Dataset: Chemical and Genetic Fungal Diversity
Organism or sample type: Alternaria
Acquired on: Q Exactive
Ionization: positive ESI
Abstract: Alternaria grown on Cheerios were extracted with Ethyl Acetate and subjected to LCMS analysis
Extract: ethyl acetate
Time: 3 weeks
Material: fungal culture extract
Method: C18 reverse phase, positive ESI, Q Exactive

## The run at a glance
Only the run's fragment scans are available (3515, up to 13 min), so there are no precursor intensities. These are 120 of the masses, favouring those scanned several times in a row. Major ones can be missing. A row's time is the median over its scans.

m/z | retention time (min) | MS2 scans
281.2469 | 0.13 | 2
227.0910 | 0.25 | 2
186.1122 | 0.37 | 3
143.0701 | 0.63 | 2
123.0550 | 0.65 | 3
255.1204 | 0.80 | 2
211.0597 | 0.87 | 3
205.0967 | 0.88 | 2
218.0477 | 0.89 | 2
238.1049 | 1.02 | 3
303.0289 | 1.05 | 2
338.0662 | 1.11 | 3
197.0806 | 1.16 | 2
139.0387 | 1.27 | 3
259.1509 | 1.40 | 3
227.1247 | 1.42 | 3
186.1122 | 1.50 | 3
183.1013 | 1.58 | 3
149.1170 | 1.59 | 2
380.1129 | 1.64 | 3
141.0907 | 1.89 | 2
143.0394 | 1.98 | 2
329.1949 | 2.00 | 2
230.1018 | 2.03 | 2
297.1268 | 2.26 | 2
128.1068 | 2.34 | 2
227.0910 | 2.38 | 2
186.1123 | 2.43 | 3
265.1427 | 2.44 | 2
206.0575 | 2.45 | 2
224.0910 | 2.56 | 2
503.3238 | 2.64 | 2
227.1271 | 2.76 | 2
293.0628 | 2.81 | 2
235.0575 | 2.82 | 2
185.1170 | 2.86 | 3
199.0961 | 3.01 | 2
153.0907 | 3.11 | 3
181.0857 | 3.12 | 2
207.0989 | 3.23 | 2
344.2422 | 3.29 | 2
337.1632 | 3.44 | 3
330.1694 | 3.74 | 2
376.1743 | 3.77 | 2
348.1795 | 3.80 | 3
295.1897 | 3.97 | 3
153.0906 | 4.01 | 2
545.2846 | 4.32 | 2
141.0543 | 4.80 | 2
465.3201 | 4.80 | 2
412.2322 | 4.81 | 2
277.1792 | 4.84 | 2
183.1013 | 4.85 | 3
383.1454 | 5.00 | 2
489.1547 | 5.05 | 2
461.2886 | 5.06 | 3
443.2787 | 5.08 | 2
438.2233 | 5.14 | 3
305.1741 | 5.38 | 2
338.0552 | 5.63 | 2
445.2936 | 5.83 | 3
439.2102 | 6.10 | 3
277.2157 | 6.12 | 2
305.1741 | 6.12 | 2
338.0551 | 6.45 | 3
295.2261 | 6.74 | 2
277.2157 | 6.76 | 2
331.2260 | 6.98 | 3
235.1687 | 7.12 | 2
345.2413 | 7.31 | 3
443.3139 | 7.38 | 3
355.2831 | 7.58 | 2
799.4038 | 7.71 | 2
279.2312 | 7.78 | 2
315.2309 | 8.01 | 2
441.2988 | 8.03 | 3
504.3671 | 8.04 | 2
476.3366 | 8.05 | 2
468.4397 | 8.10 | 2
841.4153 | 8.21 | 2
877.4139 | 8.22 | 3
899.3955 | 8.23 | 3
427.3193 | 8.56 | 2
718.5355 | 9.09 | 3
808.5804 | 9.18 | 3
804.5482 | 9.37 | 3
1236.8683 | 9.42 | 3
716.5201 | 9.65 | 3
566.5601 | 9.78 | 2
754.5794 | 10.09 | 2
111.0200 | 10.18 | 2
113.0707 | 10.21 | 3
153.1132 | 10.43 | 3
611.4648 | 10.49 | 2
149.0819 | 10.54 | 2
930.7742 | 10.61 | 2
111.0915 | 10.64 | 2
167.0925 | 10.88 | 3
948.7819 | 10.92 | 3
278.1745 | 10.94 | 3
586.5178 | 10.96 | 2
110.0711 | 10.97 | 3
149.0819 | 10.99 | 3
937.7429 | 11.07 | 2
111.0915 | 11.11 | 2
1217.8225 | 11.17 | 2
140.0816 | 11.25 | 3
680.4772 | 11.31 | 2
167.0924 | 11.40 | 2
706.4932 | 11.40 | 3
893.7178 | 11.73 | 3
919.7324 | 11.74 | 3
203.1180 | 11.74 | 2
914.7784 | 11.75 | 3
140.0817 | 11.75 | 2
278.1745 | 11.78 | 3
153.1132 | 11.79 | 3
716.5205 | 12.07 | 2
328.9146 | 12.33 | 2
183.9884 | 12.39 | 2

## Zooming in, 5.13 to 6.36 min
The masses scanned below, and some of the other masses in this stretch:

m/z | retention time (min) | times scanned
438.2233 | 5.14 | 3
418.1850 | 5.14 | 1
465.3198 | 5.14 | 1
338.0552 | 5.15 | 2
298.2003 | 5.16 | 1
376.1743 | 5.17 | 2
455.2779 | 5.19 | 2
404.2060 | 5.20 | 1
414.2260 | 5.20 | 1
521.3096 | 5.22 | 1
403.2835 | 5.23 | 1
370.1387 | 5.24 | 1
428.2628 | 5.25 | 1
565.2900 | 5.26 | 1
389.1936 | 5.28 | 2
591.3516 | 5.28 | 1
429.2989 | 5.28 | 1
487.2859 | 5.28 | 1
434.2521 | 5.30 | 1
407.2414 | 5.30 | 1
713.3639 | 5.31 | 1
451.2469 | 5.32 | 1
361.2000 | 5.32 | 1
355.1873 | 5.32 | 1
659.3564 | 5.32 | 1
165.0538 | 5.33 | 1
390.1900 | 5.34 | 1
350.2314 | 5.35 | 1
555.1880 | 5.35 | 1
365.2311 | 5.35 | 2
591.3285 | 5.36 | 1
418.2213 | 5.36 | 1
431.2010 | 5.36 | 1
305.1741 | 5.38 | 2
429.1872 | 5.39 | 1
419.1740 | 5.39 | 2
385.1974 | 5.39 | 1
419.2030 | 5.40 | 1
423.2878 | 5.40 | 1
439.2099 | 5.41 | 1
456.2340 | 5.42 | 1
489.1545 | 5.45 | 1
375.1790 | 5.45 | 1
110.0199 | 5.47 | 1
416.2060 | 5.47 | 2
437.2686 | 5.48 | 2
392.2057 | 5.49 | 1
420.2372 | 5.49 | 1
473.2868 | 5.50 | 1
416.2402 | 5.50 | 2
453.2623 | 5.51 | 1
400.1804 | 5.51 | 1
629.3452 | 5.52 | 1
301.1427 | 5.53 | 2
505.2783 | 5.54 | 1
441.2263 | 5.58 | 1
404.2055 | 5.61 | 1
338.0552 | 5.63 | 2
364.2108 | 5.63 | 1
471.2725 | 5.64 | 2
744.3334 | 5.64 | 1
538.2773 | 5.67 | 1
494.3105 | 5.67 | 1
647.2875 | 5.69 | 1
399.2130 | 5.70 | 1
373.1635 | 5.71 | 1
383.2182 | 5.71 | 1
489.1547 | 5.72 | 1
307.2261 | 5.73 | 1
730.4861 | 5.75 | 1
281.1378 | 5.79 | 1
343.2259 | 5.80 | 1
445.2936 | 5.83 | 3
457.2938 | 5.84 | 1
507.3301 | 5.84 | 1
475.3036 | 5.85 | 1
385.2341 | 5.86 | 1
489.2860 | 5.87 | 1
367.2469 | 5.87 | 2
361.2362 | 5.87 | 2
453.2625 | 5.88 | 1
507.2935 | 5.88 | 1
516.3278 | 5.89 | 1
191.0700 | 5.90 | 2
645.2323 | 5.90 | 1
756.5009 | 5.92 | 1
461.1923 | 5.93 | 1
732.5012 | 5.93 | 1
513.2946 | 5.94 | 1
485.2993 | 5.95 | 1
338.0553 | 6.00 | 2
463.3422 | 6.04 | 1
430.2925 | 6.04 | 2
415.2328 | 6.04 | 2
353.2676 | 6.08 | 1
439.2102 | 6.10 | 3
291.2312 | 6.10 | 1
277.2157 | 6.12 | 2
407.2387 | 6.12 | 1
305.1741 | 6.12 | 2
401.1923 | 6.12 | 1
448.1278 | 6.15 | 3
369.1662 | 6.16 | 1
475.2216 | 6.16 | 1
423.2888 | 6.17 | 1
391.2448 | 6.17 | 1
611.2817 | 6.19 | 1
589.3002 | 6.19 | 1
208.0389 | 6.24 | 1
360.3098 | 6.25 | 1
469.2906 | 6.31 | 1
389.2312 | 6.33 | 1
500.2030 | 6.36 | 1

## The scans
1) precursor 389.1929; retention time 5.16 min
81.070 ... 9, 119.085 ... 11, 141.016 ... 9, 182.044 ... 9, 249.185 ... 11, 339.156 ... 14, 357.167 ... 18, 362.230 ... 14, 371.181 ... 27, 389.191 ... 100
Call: Tentative composition C20H30NaO6+.
Fragment ions: m/z 81.070 C6H9+; m/z 119.085 C9H11+; m/z 141.016 C4H6NaO4+; m/z 249.185 C16H25O2+ (C4H5NaO4 lost); m/z 357.167 C19H26NaO5+ (CH4O lost); m/z 371.181 C20H28NaO5+ (H2O lost); m/z 389.191 C20H30NaO6+ precursor

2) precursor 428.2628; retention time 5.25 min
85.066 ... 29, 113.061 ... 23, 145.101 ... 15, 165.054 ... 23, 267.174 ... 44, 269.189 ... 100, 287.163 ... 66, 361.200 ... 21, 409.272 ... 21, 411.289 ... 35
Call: Composition C22H38NO7+; not identified further. This scan alone may not settle the call.

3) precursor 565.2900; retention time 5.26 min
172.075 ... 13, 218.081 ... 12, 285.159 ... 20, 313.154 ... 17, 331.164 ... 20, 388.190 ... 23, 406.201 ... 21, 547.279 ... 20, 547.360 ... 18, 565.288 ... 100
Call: Composition C32H41N2O7+; not identified further.
Fragment ions: m/z 172.075 C11H10NO+; m/z 218.081 C12H12NO3+; m/z 285.159 C17H21N2O2+; m/z 313.154 C18H21N2O3+; m/z 331.164 C18H23N2O4+; m/z 388.190 C25H26NO3+ (C7H15NO4 lost); m/z 406.201 C25H28NO4+ (C7H13NO3 lost); m/z 547.279 C32H39N2O6+ (H2O lost); m/z 565.288 C32H41N2O7+ precursor

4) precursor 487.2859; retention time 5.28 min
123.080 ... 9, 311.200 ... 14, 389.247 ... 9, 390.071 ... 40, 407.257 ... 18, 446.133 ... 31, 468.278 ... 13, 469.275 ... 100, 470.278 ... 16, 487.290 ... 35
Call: Precursor loses H2O to 469.275. By mass alone: 123.080 C8H11O+. No confident formula. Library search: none.

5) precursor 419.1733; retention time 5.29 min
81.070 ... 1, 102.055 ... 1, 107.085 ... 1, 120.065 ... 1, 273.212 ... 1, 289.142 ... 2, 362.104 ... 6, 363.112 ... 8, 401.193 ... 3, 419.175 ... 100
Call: Precursor loses C4H8 to 363.112. By mass alone: 120.065 C4H10NO3+, 107.085 C8H11+, 102.055 C4H8NO2+, 81.070 C6H9+. No confident formula. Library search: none.

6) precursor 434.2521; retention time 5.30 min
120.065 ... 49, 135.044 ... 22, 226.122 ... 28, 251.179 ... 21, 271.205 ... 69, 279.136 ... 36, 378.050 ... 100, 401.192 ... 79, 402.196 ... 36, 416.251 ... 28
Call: Tentative composition C24H36NO6+. This scan alone may not settle the call.

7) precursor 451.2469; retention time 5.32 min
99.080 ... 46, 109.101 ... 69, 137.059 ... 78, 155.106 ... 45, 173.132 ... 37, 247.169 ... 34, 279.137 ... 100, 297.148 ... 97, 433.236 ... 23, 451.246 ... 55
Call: Composition C28H35O5+; not identified further.
Fragment ions: m/z 99.080 C6H11O+; m/z 109.101 C8H13+; m/z 137.059 C8H9O2+; m/z 155.106 C9H15O2+; m/z 173.132 C13H17+; m/z 247.169 C16H23O2+; m/z 279.137 C19H19O2+ (C9H16O3 lost); m/z 297.148 C19H21O3+ (C9H14O2 lost); m/z 433.236 C28H33O4+ (H2O lost); m/z 451.246 C28H35O5+ precursor

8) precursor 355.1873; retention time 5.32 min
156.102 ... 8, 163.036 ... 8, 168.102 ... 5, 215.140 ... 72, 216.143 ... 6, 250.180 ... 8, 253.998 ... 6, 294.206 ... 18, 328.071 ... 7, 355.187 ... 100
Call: C20H28NaO4+; most likely C20H28O4 as [M+Na]+. No structure assigned. This scan alone may not settle the call.
Fragment ions: m/z 163.036 C7H8NaO3+ (C13H20O lost); m/z 215.140 C13H20NaO+ (C7H8O3 lost); m/z 355.187 C20H28NaO4+ precursor

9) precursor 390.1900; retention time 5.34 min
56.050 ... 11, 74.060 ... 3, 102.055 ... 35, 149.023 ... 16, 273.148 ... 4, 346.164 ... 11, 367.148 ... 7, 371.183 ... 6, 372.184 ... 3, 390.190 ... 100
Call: C21H28NO6+; most likely C21H27NO6 as [M+H]+. No structure assigned.
Fragment ions: m/z 56.050 C3H6N+; m/z 74.060 C3H8NO+; m/z 102.055 C4H8NO2+; m/z 149.023 C8H5O3+; m/z 273.148 C17H21O3+ (C4H7NO3 lost); m/z 346.164 C19H24NO5+ (C2H4O lost); m/z 390.190 C21H28NO6+ precursor

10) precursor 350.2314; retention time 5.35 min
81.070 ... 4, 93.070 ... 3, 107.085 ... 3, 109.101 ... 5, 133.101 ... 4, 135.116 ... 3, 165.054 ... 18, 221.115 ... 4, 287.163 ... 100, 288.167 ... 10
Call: Comes out with scan 8, and together they fit one molecule, C20H28O4, as [M+Na]+ there and [M+NH4]+ here. From this scan alone: Tentative formulas, best first: C20H32NO4+, score 0.61. Under C20H32NO4+: assigned ions: 287.163 C18H23O3+, 165.054 C9H9O3+, 109.101 C8H13+. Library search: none.

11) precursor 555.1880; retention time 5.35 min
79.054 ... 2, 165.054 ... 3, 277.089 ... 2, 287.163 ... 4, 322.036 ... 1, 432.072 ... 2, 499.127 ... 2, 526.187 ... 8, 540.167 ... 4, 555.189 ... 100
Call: Precursor loses C4H8 to 499.127. By mass alone: 79.054 C6H7+. Tentative formulas, best first: C20H36NaO16+, score 0.31. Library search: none.

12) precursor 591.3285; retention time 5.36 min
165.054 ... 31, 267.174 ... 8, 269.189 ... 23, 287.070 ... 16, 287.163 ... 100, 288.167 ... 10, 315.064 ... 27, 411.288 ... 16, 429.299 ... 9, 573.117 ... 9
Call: No confident formula. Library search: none.

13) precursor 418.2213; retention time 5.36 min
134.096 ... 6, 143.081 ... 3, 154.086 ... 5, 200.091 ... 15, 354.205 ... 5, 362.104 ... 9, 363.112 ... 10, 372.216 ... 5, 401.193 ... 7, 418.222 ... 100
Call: Tentative composition C23H32NO6+.
Fragment ions: m/z 134.096 C9H12N+; m/z 154.086 C8H12NO2+; m/z 200.091 C9H14NO4+; m/z 354.205 C22H28NO3+ (CH2O2 + H2O lost); m/z 372.216 C22H30NO4+ (CH2O2 lost); m/z 418.222 C23H32NO6+ precursor

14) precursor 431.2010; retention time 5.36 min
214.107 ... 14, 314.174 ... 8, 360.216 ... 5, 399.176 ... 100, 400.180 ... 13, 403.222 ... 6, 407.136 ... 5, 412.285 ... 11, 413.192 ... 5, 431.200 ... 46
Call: Tentative formulas, best first: C19H31N2O9+, score 0.44. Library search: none.

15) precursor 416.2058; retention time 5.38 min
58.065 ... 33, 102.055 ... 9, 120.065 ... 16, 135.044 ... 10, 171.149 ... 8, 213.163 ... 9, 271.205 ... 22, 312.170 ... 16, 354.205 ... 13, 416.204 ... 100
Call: C23H30NO6+; most likely C23H29NO6 as [M+H]+. No structure assigned. This scan alone may not settle the call.
Fragment ions: m/z 58.065 C3H8N+; m/z 102.055 C4H8NO2+; m/z 120.065 C4H10NO3+; m/z 135.044 C8H7O2+; m/z 213.163 C16H21+; m/z 271.205 C19H27O+ (C4H3NO5 lost); m/z 354.205 C22H28NO3+ (CH2O3 lost); m/z 416.204 C23H30NO6+ precursor

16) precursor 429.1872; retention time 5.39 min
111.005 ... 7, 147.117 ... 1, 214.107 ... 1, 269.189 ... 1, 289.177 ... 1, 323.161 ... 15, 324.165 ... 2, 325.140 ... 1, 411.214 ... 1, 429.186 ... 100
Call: C22H30NaO7+; most likely C22H30O7 as [M+Na]+. No structure assigned.
Fragment ions: m/z 111.005 C3H4NaO3+; m/z 147.117 C11H15+; m/z 269.189 C19H25O+ (C3H5NaO6 lost); m/z 289.177 C16H26NaO3+ (C6H4O4 lost); m/z 323.161 C19H24NaO3+ (C3H6O4 lost); m/z 325.140 C18H22NaO4+ (C4H8O3 lost); m/z 429.186 C22H30NaO7+ precursor

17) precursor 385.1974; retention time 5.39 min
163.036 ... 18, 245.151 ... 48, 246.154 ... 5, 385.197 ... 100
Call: C21H30NaO5+; most likely C21H30O5 as [M+Na]+. No structure assigned.
Fragment ions: m/z 163.036 C7H8NaO3+; m/z 245.151 C14H22NaO2+ (C7H8O3 lost); m/z 385.197 C21H30NaO5+ precursor
Chance of each structure for C21H30O5 [M+Na]+: 0.06 Talarolutin A, CC1CC(=O)C2=C(O1)OC1(C)CCC3C(C)(C)C(O)CC(=O)C3(C)C1C2; 0.04 CC1CC(=O)C2=C(O1)OC1(C)CCC3(O)C(C)(C)CCC(=O)C3(C)C1C2; 0.90 not listed

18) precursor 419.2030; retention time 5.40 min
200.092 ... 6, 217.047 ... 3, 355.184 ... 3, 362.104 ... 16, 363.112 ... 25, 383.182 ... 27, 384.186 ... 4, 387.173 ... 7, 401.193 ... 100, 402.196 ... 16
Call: C21H32NaO7+; most likely C21H32O7 as [M+Na]+. No structure assigned. This scan alone may not settle the call.
Fragment ions: m/z 401.193 C21H30NaO6+ (H2O lost)

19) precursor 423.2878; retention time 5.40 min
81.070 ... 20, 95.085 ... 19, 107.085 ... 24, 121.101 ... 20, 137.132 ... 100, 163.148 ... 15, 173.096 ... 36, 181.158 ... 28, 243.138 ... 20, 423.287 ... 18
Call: Tentative composition C28H39O3+.
Fragment ions: m/z 81.070 C6H9+; m/z 95.085 C7H11+; m/z 107.085 C8H11+; m/z 121.101 C9H13+; m/z 137.132 C10H17+; m/z 163.148 C12H19+; m/z 173.096 C12H13O+; m/z 181.158 C12H21O+; m/z 243.138 C16H19O2+ (C12H20O lost); m/z 423.287 C28H39O3+ precursor

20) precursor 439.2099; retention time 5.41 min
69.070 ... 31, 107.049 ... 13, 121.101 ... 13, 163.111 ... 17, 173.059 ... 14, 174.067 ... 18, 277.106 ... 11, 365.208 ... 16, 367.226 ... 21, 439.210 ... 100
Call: C26H31O6+; most likely C26H30O6 as [M+H]+. No structure assigned.
Fragment ions: m/z 69.070 C5H9+; m/z 107.049 C7H7O+; m/z 121.101 C9H13+; m/z 163.111 C11H15O+; m/z 173.059 C11H9O2+; m/z 174.067 C11H10O2+•; m/z 277.106 C15H17O5+ (C11H14O lost); m/z 367.226 C24H31O3+ (C2O3 lost); m/z 439.210 C26H31O6+ precursor
Chance of each structure for C26H30O6 [M+H]+: 0.10 CCC(C)C=CC=CC=CC(=O)C=C(O)C1=C2CC3=C(COC(C)C3)C(=O)C2(C)OC1=O (in silico); 0.90 not listed

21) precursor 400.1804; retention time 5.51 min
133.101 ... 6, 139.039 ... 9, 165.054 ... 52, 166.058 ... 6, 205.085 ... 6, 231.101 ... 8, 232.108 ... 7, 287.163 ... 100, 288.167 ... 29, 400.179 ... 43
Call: By mass alone: 139.039 C7H7O3+, 133.101 C10H13+. No confident formula. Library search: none.

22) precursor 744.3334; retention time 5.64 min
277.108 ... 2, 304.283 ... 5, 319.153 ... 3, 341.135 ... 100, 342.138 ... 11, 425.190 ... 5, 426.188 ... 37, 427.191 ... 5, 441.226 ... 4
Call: Tentative formulas, best first: C40H51NNaO11+, score 0.09. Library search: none.

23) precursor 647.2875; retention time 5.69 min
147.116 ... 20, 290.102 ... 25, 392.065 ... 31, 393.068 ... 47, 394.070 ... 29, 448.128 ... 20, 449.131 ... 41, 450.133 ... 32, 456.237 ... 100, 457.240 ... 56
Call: By mass alone: 147.116 C11H15+. No confident formula. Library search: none.

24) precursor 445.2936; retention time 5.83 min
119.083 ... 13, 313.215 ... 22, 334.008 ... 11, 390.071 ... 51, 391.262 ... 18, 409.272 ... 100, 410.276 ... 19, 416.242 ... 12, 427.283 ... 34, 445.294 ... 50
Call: Composition C27H41O5+; not identified further. This scan alone may not settle the call.
Fragment ions: m/z 313.215 C21H29O2+ (C6H12O3 lost); m/z 391.262 C27H35O2+ (3 H2O lost); m/z 409.272 C27H37O3+ (2 H2O lost); m/z 427.283 C27H39O4+ (H2O lost); m/z 445.294 C27H41O5+ precursor
Chance of each structure for C27H40O5 [M+H]+: 0.06 CC1CCC2(OC1)OC1CC3C4CCC5CCCCC5(C)C4=CC(=O)C3(C)C1C2C(O)O; 0.05 Kammogenin, CC1CCC2(OC1)OC1CC3C4CC=C5CC(O)C(O)CC5(C)C4CC(=O)C3(C)C1C2C; 0.03 CC1=C(CCC(C)(O)CO)OC2CC3C4CCC5CC(=O)CCC5(C)C4CC(=O)C3(C)C12; 0.86 not listed

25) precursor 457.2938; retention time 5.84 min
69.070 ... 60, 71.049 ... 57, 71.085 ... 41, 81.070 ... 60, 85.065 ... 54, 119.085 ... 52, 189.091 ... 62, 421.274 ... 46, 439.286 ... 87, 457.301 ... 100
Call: Precursor loses 2 H2O to 421.274. By mass alone: 119.085 C9H11+, 85.065 C5H9O+, 81.070 C6H9+, 71.085 C5H11+, 71.049 C4H7O+, 69.070 C5H9+. No confident formula. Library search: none.

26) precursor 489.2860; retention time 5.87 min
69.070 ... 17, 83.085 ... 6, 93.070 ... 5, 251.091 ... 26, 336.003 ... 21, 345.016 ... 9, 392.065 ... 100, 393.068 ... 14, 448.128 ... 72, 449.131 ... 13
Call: Tentative composition C28H41O7+. Some main peaks are unassigned, so the spectrum may be mixed.

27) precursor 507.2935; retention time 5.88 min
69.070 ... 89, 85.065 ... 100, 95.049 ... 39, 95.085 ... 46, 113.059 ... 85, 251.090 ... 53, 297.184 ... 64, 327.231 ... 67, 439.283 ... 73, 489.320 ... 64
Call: Tentative composition C28H43O8+.
Fragment ions: m/z 69.070 C5H9+; m/z 85.065 C5H9O+; m/z 95.049 C6H7O+; m/z 95.085 C7H11+; m/z 113.059 C6H9O2+; m/z 251.090 C13H15O5+; m/z 297.184 C20H25O2+; m/z 327.231 C22H31O2+ (C6H12O6 lost)

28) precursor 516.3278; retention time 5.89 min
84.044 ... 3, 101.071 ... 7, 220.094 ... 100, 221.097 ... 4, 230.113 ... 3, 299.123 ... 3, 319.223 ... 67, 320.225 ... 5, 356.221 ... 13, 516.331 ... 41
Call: C28H47NNaO6+; most likely C28H47NO6 as [M+Na]+. No structure assigned.
Fragment ions: m/z 220.094 C10H15NNaO3+; m/z 319.223 C18H32NaO3+ (C10H15NO3 lost); m/z 516.331 C28H47NNaO6+ precursor

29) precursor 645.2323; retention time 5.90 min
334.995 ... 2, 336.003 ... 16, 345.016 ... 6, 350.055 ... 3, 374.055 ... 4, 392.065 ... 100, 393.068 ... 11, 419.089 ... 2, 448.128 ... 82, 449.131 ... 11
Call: Tentative composition C33H39O13+. What was isolated is the M+2 isotope of that ion.

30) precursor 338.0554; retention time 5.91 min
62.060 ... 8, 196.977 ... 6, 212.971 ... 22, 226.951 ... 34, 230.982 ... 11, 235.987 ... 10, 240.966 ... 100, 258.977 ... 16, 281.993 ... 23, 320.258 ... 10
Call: Reads as inorganic or metal-containing ion.

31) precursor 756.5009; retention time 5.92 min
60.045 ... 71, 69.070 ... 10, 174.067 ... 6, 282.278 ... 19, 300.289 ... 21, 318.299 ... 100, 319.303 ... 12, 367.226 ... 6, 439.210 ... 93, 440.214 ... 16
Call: By mass alone: 69.070 C5H9+, 60.045 C2H6NO+. No confident formula. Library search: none.

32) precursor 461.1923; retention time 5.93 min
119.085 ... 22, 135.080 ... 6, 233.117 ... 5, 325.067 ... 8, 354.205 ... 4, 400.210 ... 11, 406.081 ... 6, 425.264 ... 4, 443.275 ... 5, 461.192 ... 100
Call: By mass alone: 135.080 C9H11O+, 119.085 C9H11+. No confident formula. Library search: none.

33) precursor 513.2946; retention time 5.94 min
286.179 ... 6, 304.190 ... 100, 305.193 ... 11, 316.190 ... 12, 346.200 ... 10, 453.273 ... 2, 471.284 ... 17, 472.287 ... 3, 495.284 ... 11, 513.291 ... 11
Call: Composition C29H41N2O6+; not identified further.
Fragment ions: m/z 286.179 C18H24NO2+; m/z 304.190 C18H26NO3+; m/z 316.190 C19H26NO3+ (C10H15NO3 lost); m/z 346.200 C20H28NO4+ (C9H13NO2 lost); m/z 471.284 C27H39N2O5+ (C2H2O lost); m/z 495.284 C29H39N2O5+ (H2O lost); m/z 513.291 C29H41N2O6+ precursor

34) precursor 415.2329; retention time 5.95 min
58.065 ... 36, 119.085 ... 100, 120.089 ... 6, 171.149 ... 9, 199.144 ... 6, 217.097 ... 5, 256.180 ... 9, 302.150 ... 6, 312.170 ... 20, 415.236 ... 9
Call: Tentatively Tentoxin, CC(C)CC1NC(=O)C(C)N(C)C(=O)CNC(=O)C(=Cc2ccccc2)N(C)C1=O or a related isomer (C22H30N4O4, [M+H]+).
Fragment ions: m/z 58.065 C3H8N+; m/z 119.085 C9H11+; m/z 171.149 C9H19N2O+; m/z 199.144 C10H19N2O2+; m/z 217.097 C12H13N2O2+ (C10H18N2O2 lost); m/z 256.180 C16H22N3+ (C6H9NO4 lost); m/z 302.150 C16H20N3O3+ (C6H11NO lost); m/z 312.170 C18H22N3O2+ (C4H9NO2 lost); m/z 415.236 C22H31N4O4+ precursor

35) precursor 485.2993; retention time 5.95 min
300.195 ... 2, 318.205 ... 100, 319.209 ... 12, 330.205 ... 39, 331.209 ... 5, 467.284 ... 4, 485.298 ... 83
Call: C28H41N2O5+; most likely C28H40N2O5 as [M+H]+. No structure assigned.
Fragment ions: m/z 318.205 C19H28NO3+ (C9H13NO2 lost); m/z 330.205 C20H28NO3+ (C8H13NO2 lost); m/z 485.298 C28H41N2O5+ precursor
Chance of each structure for C28H40N2O5 [M+H]+: 0.08 CCC1CN2CCc3cc(OC)c(OC)c(O)c3C2CC1CC1NCCC2CC(=O)C(OC)=CC21 (in silico); 0.06 CCC1CN2CCc3c(cc(OC)c(OC)c3O)C2CC1CC1NCCC2CC(=O)C(OC)=CC21 (in silico); 0.86 not listed

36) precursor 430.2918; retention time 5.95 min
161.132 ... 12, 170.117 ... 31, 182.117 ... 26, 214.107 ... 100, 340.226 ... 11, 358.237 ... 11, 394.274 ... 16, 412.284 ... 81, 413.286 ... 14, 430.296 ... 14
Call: [M+H]+ of C26H39NO4, probably CCC(C)c1c(O)c(C(=O)C2C3C(C)CC(C)CC3C=CC2C2(C)OC2C)c(O)n1C.
Fragment ions: m/z 161.132 C12H17+; m/z 170.117 C9H16NO2+ (piece *c1c(O)c(C(C)CC)n(C)c1O); m/z 182.117 C10H16NO2+; m/z 214.107 C10H16NO4+; m/z 340.226 C22H30NO2+ (C4H10O2 lost); m/z 358.237 C22H32NO3+ (piece *C1C=CC2CC(C)CC(C)C2C1C(=O)c1c(O)c(C(C)CC)n(C)c1O); m/z 394.274 C26H36NO2+ (2 H2O lost); m/z 412.284 C26H38NO3+ (H2O lost); m/z 430.296 C26H40NO4+ precursor
Chance of each structure for C26H39NO4 [M+H]+: 0.74 CCC(C)c1c(O)c(C(=O)C2C3C(C)CC(C)CC3C=CC2C2(C)OC2C)c(O)n1C; 0.08 C=C(C(C)O)C1C=CC2CC(C)CC(C)C2C1C(O)=C1C(=O)C(C(C)CC)N(C)C1=O; 0.03 CC1=CC2CC(C)CC(C)C2C(C(=O)C2=C(O)C(C(C)C)N(C)C2=O)C1C1(C)OC1C; 0.15 not listed

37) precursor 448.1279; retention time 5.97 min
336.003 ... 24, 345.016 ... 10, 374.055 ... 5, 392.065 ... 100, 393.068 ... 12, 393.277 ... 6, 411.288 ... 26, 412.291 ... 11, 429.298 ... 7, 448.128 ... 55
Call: Reads as metal adduct ion.

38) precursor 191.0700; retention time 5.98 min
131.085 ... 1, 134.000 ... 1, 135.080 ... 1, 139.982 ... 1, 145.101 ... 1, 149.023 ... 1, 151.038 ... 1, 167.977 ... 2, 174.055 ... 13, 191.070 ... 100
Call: Composition C11H11O3+; not identified further. This scan alone may not settle the call.

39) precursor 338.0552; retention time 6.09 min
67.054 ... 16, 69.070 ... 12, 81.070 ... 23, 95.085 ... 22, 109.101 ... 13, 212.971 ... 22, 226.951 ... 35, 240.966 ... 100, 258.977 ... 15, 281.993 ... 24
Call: Reads as inorganic or metal-containing ion. This scan alone may not settle the call.

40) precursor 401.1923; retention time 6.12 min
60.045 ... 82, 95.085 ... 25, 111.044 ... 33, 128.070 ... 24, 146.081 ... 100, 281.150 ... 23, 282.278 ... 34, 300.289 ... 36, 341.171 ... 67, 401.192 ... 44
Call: Tentative composition C21H30NaO6+.
Fragment ions: m/z 95.085 C7H11+; m/z 111.044 C6H7O2+; m/z 281.150 C17H22NaO2+ (C4H8O4 lost); m/z 341.171 C19H26NaO4+ (C2H4O2 lost); m/z 401.192 C21H30NaO6+ precursor

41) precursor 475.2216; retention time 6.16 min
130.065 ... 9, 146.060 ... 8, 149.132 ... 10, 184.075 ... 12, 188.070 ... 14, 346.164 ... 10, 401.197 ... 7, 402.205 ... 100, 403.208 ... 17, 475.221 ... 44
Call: C28H31N2O5+; most likely C28H30N2O5 as [M+H]+. No structure assigned.
Fragment ions: m/z 130.065 C9H8N+; m/z 146.060 C9H8NO+; m/z 149.132 C11H17+; m/z 184.075 C12H10NO+; m/z 188.070 C11H10NO2+; m/z 346.164 C19H24NO5+ (C9H7N lost); m/z 402.205 C26H28NO3+ (C2H3NO2 lost); m/z 475.221 C28H31N2O5+ precursor

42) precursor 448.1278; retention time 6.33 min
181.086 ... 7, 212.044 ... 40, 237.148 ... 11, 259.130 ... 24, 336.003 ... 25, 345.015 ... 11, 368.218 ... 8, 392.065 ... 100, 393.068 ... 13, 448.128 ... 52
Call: Precursor loses C4H8 to 392.065. Tentative formulas, best first: C18H28NO8P2+, score 0.59. Under C18H28NO8P2+: peaks explained: 392.065 C14H20NO8P2+, 336.003 C10H12NO8P2+, 237.148 C14H21O3+, 181.086 C10H13O3+. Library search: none.

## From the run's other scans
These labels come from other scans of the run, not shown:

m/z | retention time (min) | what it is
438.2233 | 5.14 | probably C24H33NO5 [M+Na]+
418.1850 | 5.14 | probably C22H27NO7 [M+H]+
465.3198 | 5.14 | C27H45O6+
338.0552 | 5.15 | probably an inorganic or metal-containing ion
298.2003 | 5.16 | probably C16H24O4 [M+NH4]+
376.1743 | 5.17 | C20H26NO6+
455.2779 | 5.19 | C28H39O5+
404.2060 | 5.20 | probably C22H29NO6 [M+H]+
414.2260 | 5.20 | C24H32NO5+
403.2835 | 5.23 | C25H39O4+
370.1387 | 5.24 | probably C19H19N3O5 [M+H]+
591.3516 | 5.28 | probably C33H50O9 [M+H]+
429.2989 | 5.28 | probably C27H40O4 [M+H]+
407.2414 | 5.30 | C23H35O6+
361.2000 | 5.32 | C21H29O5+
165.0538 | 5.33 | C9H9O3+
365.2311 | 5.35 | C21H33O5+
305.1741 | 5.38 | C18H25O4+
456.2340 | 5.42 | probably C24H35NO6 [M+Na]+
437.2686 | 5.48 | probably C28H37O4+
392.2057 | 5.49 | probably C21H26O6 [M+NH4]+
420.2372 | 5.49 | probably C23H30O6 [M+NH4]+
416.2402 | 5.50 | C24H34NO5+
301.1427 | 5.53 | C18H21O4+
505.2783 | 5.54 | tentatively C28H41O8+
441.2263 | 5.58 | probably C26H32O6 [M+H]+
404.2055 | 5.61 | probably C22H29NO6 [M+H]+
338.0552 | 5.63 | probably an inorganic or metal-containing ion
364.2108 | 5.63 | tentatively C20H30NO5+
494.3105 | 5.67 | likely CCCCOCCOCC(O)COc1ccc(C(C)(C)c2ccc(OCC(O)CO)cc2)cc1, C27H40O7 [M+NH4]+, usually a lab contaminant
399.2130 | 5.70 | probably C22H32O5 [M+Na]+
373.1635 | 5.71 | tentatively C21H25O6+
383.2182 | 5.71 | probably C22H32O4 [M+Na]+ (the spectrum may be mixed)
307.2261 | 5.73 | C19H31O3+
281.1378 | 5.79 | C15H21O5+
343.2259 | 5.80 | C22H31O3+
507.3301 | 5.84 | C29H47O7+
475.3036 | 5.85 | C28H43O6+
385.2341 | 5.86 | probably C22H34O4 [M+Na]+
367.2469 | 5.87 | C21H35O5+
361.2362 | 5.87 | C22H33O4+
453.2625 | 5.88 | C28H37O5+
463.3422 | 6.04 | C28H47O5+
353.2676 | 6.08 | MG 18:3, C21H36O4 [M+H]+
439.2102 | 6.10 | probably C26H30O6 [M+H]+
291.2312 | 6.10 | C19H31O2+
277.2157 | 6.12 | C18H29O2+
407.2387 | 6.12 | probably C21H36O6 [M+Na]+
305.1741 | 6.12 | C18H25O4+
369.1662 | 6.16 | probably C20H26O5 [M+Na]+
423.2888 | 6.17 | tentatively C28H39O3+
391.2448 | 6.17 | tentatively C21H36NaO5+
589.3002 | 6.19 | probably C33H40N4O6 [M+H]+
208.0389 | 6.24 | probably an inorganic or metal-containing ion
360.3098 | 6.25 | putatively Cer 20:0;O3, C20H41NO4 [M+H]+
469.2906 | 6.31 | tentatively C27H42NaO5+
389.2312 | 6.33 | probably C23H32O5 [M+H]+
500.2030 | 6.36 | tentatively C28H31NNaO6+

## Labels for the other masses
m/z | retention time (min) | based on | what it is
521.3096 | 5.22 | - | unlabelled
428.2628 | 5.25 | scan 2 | probably C22H38NO7+
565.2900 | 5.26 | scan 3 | C32H41N2O7+
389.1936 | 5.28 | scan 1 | tentatively C20H30NaO6+
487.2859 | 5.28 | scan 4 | unlabelled
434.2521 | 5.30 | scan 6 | tentatively C24H36NO6+
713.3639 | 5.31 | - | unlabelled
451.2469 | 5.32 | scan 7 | C28H35O5+
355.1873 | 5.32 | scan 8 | probably C20H28O4 [M+Na]+
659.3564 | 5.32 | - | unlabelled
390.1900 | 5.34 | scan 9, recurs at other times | probably C21H27NO6 [M+H]+ (perhaps background, or a peak's tail)
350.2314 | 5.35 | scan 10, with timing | probably [M+NH4]+ of the molecule that gives 355.1873 (C20H28O4)
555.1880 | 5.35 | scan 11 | unlabelled
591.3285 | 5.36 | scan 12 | unlabelled
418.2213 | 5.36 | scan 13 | tentatively C23H32NO6+
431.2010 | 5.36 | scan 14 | unlabelled
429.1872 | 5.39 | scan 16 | probably C22H30O7 [M+Na]+
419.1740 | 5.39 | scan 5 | unlabelled
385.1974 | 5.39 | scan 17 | probably C21H30O5 [M+Na]+
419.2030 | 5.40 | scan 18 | probably C21H32O7 [M+Na]+
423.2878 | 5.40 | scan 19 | tentatively C28H39O3+
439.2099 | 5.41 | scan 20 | probably C26H30O6 [M+H]+
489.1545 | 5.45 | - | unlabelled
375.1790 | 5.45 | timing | probably [M+H]+ of the molecule that gives 392.2057 (C21H26O6)
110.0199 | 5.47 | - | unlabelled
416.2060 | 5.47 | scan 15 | probably C23H29NO6 [M+H]+
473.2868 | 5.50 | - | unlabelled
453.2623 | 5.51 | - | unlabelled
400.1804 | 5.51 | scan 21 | unlabelled
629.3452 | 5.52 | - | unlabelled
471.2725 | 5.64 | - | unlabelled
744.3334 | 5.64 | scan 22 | unlabelled
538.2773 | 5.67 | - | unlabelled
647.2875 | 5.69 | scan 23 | unlabelled
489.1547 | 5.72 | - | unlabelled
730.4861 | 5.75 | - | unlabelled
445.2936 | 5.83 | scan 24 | probably C27H41O5+
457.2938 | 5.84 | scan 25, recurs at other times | unlabelled (perhaps background, or a peak's tail)
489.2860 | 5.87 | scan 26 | tentatively C28H41O7+ (the spectrum may be mixed)
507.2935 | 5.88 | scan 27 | tentatively C28H43O8+
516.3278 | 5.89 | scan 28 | probably C28H47NO6 [M+Na]+
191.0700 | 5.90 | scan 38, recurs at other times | probably C11H11O3+ (perhaps background, or a peak's tail)
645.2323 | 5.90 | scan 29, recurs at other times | perhaps an isotope peak of C33H39O13+ (perhaps background, or a peak's tail)
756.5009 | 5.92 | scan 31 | unlabelled
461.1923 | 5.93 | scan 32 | unlabelled
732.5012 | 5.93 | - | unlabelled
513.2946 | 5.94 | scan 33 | C29H41N2O6+
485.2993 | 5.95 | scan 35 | probably C28H40N2O5 [M+H]+
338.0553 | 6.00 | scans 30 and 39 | probably an inorganic or metal-containing ion
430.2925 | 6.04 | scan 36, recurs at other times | likely CCC(C)c1c(O)c(C(=O)C2C3C(C)CC(C)CC3C=CC2C2(C)OC2C)c(O)n1C, C26H39NO4 [M+H]+ (perhaps background, or a peak's tail)
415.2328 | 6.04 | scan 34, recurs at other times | tentatively Tentoxin or an isomer, C22H30N4O4 [M+H]+ (perhaps background, or a peak's tail)
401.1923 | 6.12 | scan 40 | tentatively C21H30NaO6+
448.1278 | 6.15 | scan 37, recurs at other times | probably a metal adduct ion (perhaps background, or a peak's tail)
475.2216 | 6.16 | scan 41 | probably C28H30N2O5 [M+H]+
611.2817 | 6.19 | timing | probably [M+Na]+ of the molecule that gives 589.3002 (C33H40N4O6)

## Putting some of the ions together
- At 5.32 min, 2 masses probably come from one molecule, C20H28O4: 355.1873 [M+Na]+ and 350.2314 [M+NH4]+.
- At 5.49 min, 2 masses probably come from one molecule, C21H26O6: 392.2057 [M+NH4]+ and 375.1790 [M+H]+.
- At 6.19 min, 2 masses probably come from one molecule, C33H40N4O6: 589.3002 [M+H]+ and 611.2817 [M+Na]+.